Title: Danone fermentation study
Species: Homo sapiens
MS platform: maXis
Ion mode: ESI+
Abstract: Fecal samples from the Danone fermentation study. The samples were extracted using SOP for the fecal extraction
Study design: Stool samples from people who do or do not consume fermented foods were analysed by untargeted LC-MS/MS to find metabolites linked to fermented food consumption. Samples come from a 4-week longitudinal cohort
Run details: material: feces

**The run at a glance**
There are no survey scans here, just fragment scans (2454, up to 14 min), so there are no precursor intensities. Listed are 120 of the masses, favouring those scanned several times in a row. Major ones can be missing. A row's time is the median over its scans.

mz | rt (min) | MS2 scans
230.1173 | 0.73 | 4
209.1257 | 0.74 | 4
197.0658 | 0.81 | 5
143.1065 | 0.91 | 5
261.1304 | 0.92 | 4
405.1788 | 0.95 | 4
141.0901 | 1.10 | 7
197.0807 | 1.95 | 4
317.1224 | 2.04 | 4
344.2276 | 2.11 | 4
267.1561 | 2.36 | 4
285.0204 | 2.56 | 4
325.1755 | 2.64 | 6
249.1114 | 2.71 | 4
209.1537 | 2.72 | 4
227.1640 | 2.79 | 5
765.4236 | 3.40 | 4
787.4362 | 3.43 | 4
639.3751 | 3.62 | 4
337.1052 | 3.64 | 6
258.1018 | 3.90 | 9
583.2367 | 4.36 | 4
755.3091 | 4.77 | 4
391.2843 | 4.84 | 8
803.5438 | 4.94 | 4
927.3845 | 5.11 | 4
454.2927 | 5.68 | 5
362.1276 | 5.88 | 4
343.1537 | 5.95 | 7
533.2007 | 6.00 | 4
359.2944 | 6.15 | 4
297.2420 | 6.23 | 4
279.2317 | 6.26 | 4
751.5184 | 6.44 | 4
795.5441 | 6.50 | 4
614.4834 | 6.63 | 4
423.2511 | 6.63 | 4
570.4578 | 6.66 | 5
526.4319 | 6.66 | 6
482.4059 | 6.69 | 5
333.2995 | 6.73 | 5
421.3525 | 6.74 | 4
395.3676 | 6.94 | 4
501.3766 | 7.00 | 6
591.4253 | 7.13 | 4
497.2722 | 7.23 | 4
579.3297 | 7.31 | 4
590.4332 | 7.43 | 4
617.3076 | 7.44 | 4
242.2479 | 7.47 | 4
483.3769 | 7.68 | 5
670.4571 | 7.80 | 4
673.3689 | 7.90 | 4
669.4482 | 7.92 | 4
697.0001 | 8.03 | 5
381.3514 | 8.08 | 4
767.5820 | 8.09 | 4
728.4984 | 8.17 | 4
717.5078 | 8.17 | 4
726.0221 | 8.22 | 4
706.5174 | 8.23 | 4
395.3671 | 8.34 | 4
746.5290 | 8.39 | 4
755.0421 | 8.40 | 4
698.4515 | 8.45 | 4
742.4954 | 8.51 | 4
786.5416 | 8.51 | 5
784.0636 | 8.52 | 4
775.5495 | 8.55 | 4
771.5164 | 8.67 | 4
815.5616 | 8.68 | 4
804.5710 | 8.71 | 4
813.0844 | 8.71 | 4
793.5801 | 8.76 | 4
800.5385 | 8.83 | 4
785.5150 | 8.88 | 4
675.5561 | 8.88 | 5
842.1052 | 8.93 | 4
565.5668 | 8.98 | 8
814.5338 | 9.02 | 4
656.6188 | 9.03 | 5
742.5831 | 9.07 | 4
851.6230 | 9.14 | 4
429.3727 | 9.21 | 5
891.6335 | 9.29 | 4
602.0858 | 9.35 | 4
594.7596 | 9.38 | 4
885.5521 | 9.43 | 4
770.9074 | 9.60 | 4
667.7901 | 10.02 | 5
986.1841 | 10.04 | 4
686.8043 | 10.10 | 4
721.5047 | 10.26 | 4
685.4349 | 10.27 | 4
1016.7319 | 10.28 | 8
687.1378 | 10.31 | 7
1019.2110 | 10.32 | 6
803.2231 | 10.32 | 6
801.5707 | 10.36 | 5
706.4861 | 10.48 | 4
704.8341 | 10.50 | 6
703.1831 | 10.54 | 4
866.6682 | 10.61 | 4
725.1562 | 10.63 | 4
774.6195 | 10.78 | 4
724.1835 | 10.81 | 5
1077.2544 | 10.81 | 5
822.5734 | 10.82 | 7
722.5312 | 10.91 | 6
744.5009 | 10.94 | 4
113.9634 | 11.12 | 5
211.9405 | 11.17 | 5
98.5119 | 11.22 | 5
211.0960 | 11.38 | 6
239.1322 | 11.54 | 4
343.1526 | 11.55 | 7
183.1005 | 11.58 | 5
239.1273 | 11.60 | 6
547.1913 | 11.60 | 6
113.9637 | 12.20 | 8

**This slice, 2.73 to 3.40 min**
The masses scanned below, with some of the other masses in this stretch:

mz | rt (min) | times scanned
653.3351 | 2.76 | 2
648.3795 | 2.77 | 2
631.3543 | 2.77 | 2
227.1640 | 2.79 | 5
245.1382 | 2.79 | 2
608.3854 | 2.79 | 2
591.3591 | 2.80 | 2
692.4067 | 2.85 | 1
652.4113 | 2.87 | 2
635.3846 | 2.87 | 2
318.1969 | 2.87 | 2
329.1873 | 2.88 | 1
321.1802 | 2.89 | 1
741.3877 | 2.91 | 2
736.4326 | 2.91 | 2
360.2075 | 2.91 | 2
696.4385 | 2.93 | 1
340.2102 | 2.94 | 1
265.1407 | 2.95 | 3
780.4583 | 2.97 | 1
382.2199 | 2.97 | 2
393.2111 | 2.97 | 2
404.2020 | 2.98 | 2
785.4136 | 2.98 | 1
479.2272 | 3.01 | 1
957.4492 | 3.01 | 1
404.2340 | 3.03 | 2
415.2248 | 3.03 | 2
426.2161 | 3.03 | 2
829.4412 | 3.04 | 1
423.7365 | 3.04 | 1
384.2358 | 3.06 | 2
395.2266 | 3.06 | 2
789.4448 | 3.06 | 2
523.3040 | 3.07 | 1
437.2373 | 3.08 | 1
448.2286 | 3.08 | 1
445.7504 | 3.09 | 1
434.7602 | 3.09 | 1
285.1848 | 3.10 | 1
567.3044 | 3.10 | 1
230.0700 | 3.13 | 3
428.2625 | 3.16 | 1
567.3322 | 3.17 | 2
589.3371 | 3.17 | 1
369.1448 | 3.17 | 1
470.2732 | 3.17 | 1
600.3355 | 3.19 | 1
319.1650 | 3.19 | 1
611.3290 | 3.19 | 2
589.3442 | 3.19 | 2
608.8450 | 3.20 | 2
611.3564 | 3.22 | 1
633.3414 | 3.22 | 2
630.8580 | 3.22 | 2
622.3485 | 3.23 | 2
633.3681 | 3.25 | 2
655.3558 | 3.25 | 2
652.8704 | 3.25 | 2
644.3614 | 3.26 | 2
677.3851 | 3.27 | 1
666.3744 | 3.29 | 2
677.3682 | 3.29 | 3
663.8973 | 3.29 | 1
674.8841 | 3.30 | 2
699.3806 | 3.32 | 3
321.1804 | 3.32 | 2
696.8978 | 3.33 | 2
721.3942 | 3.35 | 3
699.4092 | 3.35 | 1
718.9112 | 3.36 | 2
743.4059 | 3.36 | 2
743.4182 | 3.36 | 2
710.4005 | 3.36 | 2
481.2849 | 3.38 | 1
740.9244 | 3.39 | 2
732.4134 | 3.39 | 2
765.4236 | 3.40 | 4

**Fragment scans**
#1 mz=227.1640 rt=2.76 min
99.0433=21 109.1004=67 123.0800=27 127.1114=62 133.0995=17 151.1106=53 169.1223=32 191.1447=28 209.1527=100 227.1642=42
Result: Mass differences fit H2O to 209.1527. Likely formula C13H22O3 ([M+H]+, ion C13H23O3+). Confidence 0.88.
Candidates for C13H22O3 [M+H]+, with the chance of each: 19% 6,6-dimethyl-2,5,10-undecanetrione, CC(=O)CCCC(C)(C)C(=O)CCC(C)=O; 81% other

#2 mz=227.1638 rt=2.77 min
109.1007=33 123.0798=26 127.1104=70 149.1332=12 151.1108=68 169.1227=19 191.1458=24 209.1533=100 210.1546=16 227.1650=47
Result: Mass differences fit H2O to 209.1533. Peaks explained: 209.1533 C13H21O2+, 151.1108 C10H15O+, 123.0798 C8H11O+, 109.1007 C8H13+. Likely formula C13H22O3 ([M+H]+, ion C13H23O3+). Confidence 0.87.
Candidates for C13H22O3 [M+H]+, with the chance of each: 19% 6,6-dimethyl-2,5,10-undecanetrione, CC(=O)CCCC(C)(C)C(=O)CCC(C)=O; 81% other

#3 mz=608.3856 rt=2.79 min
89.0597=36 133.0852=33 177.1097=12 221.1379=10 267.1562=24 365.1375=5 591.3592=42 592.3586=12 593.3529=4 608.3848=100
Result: Mass differences fit NH3 to 591.3592. [M+NH4]+ of C26H54O14; best candidate, uncertain: HO-PEG13-OH, OCCOCCOCCOCCOCCOCCOCCOCCOCCOCCOCCOCCOCCO. Confidence 0.69. Class: Organooxygen compounds.
Candidates for C26H54O14 [M+NH4]+, with the chance of each: 69% HO-PEG13-OH, OCCOCCOCCOCCOCCOCCOCCOCCOCCOCCOCCOCCOCCO; 31% other

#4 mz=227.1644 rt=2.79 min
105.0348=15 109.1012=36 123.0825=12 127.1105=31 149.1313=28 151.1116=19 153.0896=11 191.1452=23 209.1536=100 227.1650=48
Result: Mass differences fit H2O to 209.1536. Assigned ions: 209.1536 C13H21O2+, 151.1116 C10H15O+, 149.1313 C11H17+, 127.1105 C8H15O+, 109.1012 C8H13+. Likely formula C13H22O3 ([M+H]+, ion C13H23O3+). Confidence 0.79.

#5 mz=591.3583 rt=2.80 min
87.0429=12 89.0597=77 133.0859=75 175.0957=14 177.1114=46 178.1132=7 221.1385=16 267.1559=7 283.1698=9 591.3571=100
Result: Appears at about the same time as scan 3, and the two masses fit one molecule, C26H54O14, as [M+NH4]+ there and [M+H]+ here. Tentative: HO-PEG13-OH (C26H54O14, [M+H]+), OCCOCCOCCOCCOCCOCCOCCOCCOCCOCCOCCOCCOCCO, or a close isomer.

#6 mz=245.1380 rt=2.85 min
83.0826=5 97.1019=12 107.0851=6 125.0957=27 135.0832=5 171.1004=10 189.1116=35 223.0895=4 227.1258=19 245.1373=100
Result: Likely formula C12H20O5 ([M+H]+, ion C12H21O5+). Confidence 0.79.

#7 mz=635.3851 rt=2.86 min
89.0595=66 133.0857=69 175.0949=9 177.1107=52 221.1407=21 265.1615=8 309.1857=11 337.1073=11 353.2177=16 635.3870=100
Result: Fragments: 133.0857 C6H13O3+, 89.0595 C4H9O2+. [M+H]+ of C28H58O15; best candidate, uncertain: HO-PEG14-OH, OCCOCCOCCOCCOCCOCCOCCOCCOCCOCCOCCOCCOCCOCCO. Confidence 0.65. Class: Organooxygen compounds.
Candidates for C28H58O15 [M+H]+, with the chance of each: 65% HO-PEG14-OH, OCCOCCOCCOCCOCCOCCOCCOCCOCCOCCOCCOCCOCCOCCO; 35% other

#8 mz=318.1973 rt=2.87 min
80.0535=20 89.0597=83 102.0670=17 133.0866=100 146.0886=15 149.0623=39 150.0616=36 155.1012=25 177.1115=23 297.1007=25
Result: Low-mass fragments fit 89.0597 C4H9O2+. Often a marker: 89.0597 (polyethylene glycol unit); isomers are possible. No confident formula. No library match.

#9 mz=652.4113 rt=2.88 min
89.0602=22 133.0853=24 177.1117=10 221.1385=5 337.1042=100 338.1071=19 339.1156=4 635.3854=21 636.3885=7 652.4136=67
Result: Appears at about the same time as scan 7, and together they fit one molecule, C28H58O15, as [M+H]+ there and [M+NH4]+ here. The ion is then C28H62NO15+.

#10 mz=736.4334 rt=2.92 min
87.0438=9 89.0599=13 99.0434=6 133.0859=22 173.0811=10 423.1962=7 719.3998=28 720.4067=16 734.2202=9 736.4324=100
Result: Low-mass fragments fit 133.0859 C6H13O3+, 89.0599 C4H9O2+, 87.0438 C4H7O2+. Often a marker: 133.0859 (polyethylene glycol unit), 89.0599 (polyethylene glycol unit); isomers are possible. No confident formula. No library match.

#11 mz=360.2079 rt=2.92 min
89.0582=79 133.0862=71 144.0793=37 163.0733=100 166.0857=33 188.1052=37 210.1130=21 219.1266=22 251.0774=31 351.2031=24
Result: Low-mass fragments fit 133.0862 C6H13O3+. Often a marker: 133.0862 (polyethylene glycol unit); isomers are possible. No confident formula. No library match.

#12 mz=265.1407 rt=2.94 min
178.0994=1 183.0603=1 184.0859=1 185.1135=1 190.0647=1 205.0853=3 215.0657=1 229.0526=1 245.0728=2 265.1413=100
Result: Best ion formula, uncertain: C13H22NaO4+. This scan alone may not settle the call.

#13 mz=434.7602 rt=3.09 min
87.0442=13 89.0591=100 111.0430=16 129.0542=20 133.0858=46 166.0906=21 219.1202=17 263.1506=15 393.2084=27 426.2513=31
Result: Low-mass fragments fit 89.0591 C4H9O2+, 87.0442 C4H7O2+. Often a marker: 89.0591 (polyethylene glycol unit); isomers are possible. No confident formula. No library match.

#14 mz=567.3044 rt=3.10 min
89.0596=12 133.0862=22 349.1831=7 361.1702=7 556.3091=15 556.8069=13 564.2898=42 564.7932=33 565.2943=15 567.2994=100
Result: Low-mass fragments fit 133.0862 C6H13O3+, 89.0596 C4H9O2+. Often a marker: 133.0862 (polyethylene glycol unit), 89.0596 (polyethylene glycol unit); isomers are possible. No confident formula. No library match.

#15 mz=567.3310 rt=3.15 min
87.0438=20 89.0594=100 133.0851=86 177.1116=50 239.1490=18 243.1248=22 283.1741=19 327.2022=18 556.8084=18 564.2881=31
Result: Low-mass fragments fit 89.0594 C4H9O2+, 87.0438 C4H7O2+. Often a marker: 89.0594 (polyethylene glycol unit); isomers are possible. No confident formula. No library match.

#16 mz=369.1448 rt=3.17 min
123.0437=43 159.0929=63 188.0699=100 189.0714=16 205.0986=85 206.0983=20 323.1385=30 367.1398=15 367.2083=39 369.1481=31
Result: Mass differences fit CH2O2 to 323.1385. Best ion formula, uncertain: C20H21N2O5+. This scan alone may not settle the call.

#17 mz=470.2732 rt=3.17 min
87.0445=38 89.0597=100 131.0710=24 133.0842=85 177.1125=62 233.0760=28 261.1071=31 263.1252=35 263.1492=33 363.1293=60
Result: Low-mass fragments fit 131.0710 C6H11O3+, 89.0597 C4H9O2+, 87.0445 C4H7O2+. Often a marker: 89.0597 (polyethylene glycol unit); isomers are possible. No confident formula. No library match.

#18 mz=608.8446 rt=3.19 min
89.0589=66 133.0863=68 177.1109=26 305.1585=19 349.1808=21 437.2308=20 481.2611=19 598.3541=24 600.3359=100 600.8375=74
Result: Low-mass fragments fit 133.0863 C6H13O3+, 89.0589 C4H9O2+. Often a marker: 133.0863 (polyethylene glycol unit), 89.0589 (polyethylene glycol unit); isomers are possible. No confident formula. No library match.

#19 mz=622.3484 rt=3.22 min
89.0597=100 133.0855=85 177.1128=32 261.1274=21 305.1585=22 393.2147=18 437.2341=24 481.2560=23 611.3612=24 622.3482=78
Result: Low-mass fragments fit 89.0597 C4H9O2+. Often a marker: 89.0597 (polyethylene glycol unit); isomers are possible. No confident formula. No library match.

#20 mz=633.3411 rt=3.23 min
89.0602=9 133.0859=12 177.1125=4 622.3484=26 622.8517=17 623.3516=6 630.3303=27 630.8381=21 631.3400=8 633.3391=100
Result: Low-mass fragments fit 89.0602 C4H9O2+. Often a marker: 89.0602 (polyethylene glycol unit); isomers are possible. No confident formula. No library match.

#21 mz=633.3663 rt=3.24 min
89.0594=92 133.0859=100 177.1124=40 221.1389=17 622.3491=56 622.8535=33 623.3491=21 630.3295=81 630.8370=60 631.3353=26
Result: Best ion formula, uncertain: C28H57O15+. This scan alone may not settle the call.

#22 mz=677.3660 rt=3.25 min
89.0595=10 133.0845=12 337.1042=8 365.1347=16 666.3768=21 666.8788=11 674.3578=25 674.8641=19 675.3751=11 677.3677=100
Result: Low-mass fragments fit 89.0595 C4H9O2+. Often a marker: 89.0595 (polyethylene glycol unit); isomers are possible. No confident formula. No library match.

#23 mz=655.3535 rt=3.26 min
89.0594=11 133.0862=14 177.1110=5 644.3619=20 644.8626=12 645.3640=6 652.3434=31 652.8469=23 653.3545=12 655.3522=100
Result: Best ion formula, uncertain: C28H56NaO15+. This ion alone may not settle the call.

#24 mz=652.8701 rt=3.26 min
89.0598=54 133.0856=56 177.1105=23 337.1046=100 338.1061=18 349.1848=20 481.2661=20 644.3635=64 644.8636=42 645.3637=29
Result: Low-mass fragments fit 89.0598 C4H9O2+. Often a marker: 89.0598 (polyethylene glycol unit); isomers are possible. No confident formula. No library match.

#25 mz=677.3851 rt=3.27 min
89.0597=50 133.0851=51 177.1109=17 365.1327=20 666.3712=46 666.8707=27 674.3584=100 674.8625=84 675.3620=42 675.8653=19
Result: Low-mass fragments fit 89.0597 C4H9O2+. Often a marker: 89.0597 (polyethylene glycol unit); isomers are possible. No confident formula. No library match.

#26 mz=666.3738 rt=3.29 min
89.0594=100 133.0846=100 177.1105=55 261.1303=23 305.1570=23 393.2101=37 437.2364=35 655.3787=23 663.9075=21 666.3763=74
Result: Low-mass fragments fit 89.0594 C4H9O2+. Often a marker: 89.0594 (polyethylene glycol unit); isomers are possible. No confident formula. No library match.

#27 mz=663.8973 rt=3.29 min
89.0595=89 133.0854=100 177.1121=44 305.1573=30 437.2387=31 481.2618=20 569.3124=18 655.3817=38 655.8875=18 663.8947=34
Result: Low-mass fragments fit 89.0595 C4H9O2+. Often a marker: 89.0595 (polyethylene glycol unit); isomers are possible. No confident formula. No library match.

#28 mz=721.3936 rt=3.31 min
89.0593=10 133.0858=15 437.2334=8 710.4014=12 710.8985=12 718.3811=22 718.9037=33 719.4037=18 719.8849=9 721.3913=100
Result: Low-mass fragments fit 89.0593 C4H9O2+. Often a marker: 89.0593 (polyethylene glycol unit); isomers are possible. No confident formula. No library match.

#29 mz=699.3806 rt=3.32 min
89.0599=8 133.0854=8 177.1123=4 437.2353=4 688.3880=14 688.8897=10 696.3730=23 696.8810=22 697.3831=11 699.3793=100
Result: Low-mass fragments fit 89.0599 C4H9O2+. Often a marker: 89.0599 (polyethylene glycol unit); isomers are possible. No confident formula. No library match.

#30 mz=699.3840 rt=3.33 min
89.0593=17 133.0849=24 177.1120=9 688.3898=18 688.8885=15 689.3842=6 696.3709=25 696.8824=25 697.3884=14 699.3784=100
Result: Low-mass fragments fit 89.0593 C4H9O2+. Often a marker: 89.0593 (polyethylene glycol unit); isomers are possible. No confident formula. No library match.

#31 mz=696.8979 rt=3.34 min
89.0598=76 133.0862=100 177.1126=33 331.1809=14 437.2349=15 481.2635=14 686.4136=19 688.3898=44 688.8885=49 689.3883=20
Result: Low-mass fragments fit 133.0862 C6H13O3+, 89.0598 C4H9O2+. Often a marker: 133.0862 (polyethylene glycol unit), 89.0598 (polyethylene glycol unit); isomers are possible. No confident formula. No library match.

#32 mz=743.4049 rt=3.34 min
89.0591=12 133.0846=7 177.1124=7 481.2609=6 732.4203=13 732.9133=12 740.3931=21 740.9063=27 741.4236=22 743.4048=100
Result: Low-mass fragments fit 89.0591 C4H9O2+. Often a marker: 89.0591 (polyethylene glycol unit); isomers are possible. No confident formula. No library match.

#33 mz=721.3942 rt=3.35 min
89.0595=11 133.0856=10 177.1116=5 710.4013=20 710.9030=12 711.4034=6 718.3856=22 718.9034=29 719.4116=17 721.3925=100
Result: Low-mass fragments fit 89.0595 C4H9O2+. Often a marker: 89.0595 (polyethylene glycol unit); isomers are possible. No confident formula. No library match.

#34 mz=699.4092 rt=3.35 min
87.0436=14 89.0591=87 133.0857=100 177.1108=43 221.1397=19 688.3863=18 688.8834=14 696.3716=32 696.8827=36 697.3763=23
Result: Low-mass fragments fit 89.0591 C4H9O2+, 87.0436 C4H7O2+. Often a marker: 89.0591 (polyethylene glycol unit); isomers are possible. Ranked ion formulas (unconfirmed): C40H59O10+ 0.19. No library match.

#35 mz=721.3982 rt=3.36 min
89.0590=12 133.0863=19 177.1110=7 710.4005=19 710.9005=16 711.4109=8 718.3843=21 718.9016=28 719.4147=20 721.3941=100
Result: Low-mass fragments fit 133.0863 C6H13O3+, 89.0590 C4H9O2+. Often a marker: 133.0863 (polyethylene glycol unit), 89.0590 (polyethylene glycol unit); isomers are possible. No confident formula. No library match.

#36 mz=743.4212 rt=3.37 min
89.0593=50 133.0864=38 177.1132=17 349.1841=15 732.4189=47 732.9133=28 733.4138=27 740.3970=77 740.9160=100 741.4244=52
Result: Low-mass fragments fit 133.0864 C6H13O3+, 89.0593 C4H9O2+. Often a marker: 133.0864 (polyethylene glycol unit), 89.0593 (polyethylene glycol unit); isomers are possible. No confident formula. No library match.

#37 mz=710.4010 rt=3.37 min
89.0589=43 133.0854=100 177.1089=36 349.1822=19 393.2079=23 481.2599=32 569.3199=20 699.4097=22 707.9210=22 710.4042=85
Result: Low-mass fragments fit 89.0589 C4H9O2+. Often a marker: 89.0589 (polyethylene glycol unit); isomers are possible. No confident formula. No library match.

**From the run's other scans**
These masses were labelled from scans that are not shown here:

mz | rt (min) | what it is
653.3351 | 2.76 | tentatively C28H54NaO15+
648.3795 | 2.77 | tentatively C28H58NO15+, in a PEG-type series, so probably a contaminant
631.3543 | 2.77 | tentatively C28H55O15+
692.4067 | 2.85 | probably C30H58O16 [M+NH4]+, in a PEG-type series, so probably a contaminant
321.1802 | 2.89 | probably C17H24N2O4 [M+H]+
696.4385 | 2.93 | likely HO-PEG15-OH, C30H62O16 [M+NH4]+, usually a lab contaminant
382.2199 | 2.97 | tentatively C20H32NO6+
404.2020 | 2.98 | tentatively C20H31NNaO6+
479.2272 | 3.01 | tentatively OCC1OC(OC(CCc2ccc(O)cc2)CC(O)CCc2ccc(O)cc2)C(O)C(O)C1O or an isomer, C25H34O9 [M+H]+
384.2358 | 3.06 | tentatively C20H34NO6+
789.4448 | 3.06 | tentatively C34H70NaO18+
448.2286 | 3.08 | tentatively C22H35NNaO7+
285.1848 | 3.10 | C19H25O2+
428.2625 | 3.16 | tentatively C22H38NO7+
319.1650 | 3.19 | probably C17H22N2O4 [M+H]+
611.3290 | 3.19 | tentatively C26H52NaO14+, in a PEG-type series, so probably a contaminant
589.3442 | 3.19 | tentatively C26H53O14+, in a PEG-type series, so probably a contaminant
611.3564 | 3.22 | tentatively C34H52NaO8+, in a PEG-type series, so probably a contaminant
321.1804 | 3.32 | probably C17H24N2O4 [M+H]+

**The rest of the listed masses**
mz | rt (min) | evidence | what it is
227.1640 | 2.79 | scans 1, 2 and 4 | probably C13H22O3 [M+H]+
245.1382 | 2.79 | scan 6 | probably C12H20O5 [M+H]+
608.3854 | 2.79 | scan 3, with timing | probably [M+NH4]+ of the molecule that gives 591.3591 (tentatively HO-PEG13-OH or an isomer), usually a lab contaminant
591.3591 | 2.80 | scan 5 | tentatively HO-PEG13-OH or an isomer, C26H54O14 [M+H]+, usually a lab contaminant
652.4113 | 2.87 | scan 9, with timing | probably [M+NH4]+ of the molecule that gives 635.3846 (tentatively HO-PEG14-OH), usually a lab contaminant
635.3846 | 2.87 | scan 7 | tentatively HO-PEG14-OH, C28H58O15 [M+H]+, usually a lab contaminant
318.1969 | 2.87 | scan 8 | unknown
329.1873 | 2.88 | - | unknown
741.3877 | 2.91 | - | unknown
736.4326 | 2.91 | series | likely a PEG-type polymer or detergent, one of a series with steps of C2H4O
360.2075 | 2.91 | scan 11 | unknown
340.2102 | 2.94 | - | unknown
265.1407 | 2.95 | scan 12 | tentatively C13H22NaO4+
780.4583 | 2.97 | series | likely a PEG-type polymer or detergent, one of a series with steps of C2H4O
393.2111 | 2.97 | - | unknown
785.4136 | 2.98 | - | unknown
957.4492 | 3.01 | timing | probably [2M+H]+ of the molecule that gives 479.2272 (C25H34O9)
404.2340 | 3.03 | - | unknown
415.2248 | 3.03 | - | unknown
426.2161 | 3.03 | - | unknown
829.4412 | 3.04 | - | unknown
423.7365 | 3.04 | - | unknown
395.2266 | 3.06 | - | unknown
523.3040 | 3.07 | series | likely a PEG-type polymer or detergent, one of a series with steps of C2H4O
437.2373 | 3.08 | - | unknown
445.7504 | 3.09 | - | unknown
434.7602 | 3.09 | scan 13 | unknown
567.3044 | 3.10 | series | likely a PEG-type polymer or detergent, one of a series with steps of C2H4O
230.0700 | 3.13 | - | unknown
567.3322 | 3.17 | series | likely a PEG-type polymer or detergent, one of a series with steps of C2H4O
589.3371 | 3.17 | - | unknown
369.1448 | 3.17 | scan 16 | tentatively C20H21N2O5+
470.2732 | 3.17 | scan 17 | unknown
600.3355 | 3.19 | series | likely a PEG-type polymer or detergent, one of a series with steps of C2H4O
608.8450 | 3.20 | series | likely a PEG-type polymer or detergent, one of a series with steps of C2H4O
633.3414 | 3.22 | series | likely a PEG-type polymer or detergent, one of a series with steps of C2H4O
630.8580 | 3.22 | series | likely a PEG-type polymer or detergent, one of a series with steps of C2H4O
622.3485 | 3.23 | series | likely a PEG-type polymer or detergent, one of a series with steps of C2H4O
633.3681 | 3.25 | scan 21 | tentatively C28H57O15+, in a PEG-type series, so probably a contaminant
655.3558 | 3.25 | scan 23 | tentatively C28H56NaO15+, in a PEG-type series, so probably a contaminant
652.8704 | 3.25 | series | likely a PEG-type polymer or detergent, one of a series with steps of C2H4O
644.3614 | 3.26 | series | likely a PEG-type polymer or detergent, one of a series with steps of C2H4O
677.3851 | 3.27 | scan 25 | unknown
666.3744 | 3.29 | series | likely a PEG-type polymer or detergent, one of a series with steps of C2H4O
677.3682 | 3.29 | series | likely a PEG-type polymer or detergent, one of a series with steps of C2H4O
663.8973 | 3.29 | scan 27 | unknown
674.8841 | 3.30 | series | likely a PEG-type polymer or detergent, one of a series with steps of C2H4O
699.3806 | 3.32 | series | likely a PEG-type polymer or detergent, one of a series with steps of C2H4O
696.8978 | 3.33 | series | likely a PEG-type polymer or detergent, one of a series with steps of C2H4O
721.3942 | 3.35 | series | likely a PEG-type polymer or detergent, one of a series with steps of C2H4O
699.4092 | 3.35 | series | likely a PEG-type polymer or detergent, one of a series with steps of C2H4O
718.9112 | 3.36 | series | likely a PEG-type polymer or detergent, one of a series with steps of C2H4O
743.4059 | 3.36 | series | likely a PEG-type polymer or detergent, one of a series with steps of C2H4O
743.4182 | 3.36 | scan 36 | unknown
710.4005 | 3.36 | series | likely a PEG-type polymer or detergent, one of a series with steps of C2H4O
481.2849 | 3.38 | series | likely a PEG-type polymer or detergent, one of a series with steps of C2H4O
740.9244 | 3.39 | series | likely a PEG-type polymer or detergent, one of a series with steps of C2H4O
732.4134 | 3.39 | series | likely a PEG-type polymer or detergent, one of a series with steps of C2H4O
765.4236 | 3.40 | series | likely a PEG-type polymer or detergent, one of a series with steps of C2H4O

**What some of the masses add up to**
- At 2.80 min, 2 masses probably come from one molecule, tentatively HO-PEG13-OH or an isomer (C26H54O14), usually a lab contaminant: 591.3591 [M+H]+ and 608.3854 [M+NH4]+.
- At 2.87 min, 2 masses probably come from one molecule, tentatively HO-PEG14-OH (C28H58O15), usually a lab contaminant: 635.3846 [M+H]+ and 652.4113 [M+NH4]+.
- At 3.01 min, 2 masses probably come from one molecule, tentatively OCC1OC(OC(CCc2ccc(O)cc2)CC(O)CCc2ccc(O)cc2)C(O)C(O)C1O or an isomer (C25H34O9): 479.2272 [M+H]+ and 957.4492 [2M+H]+.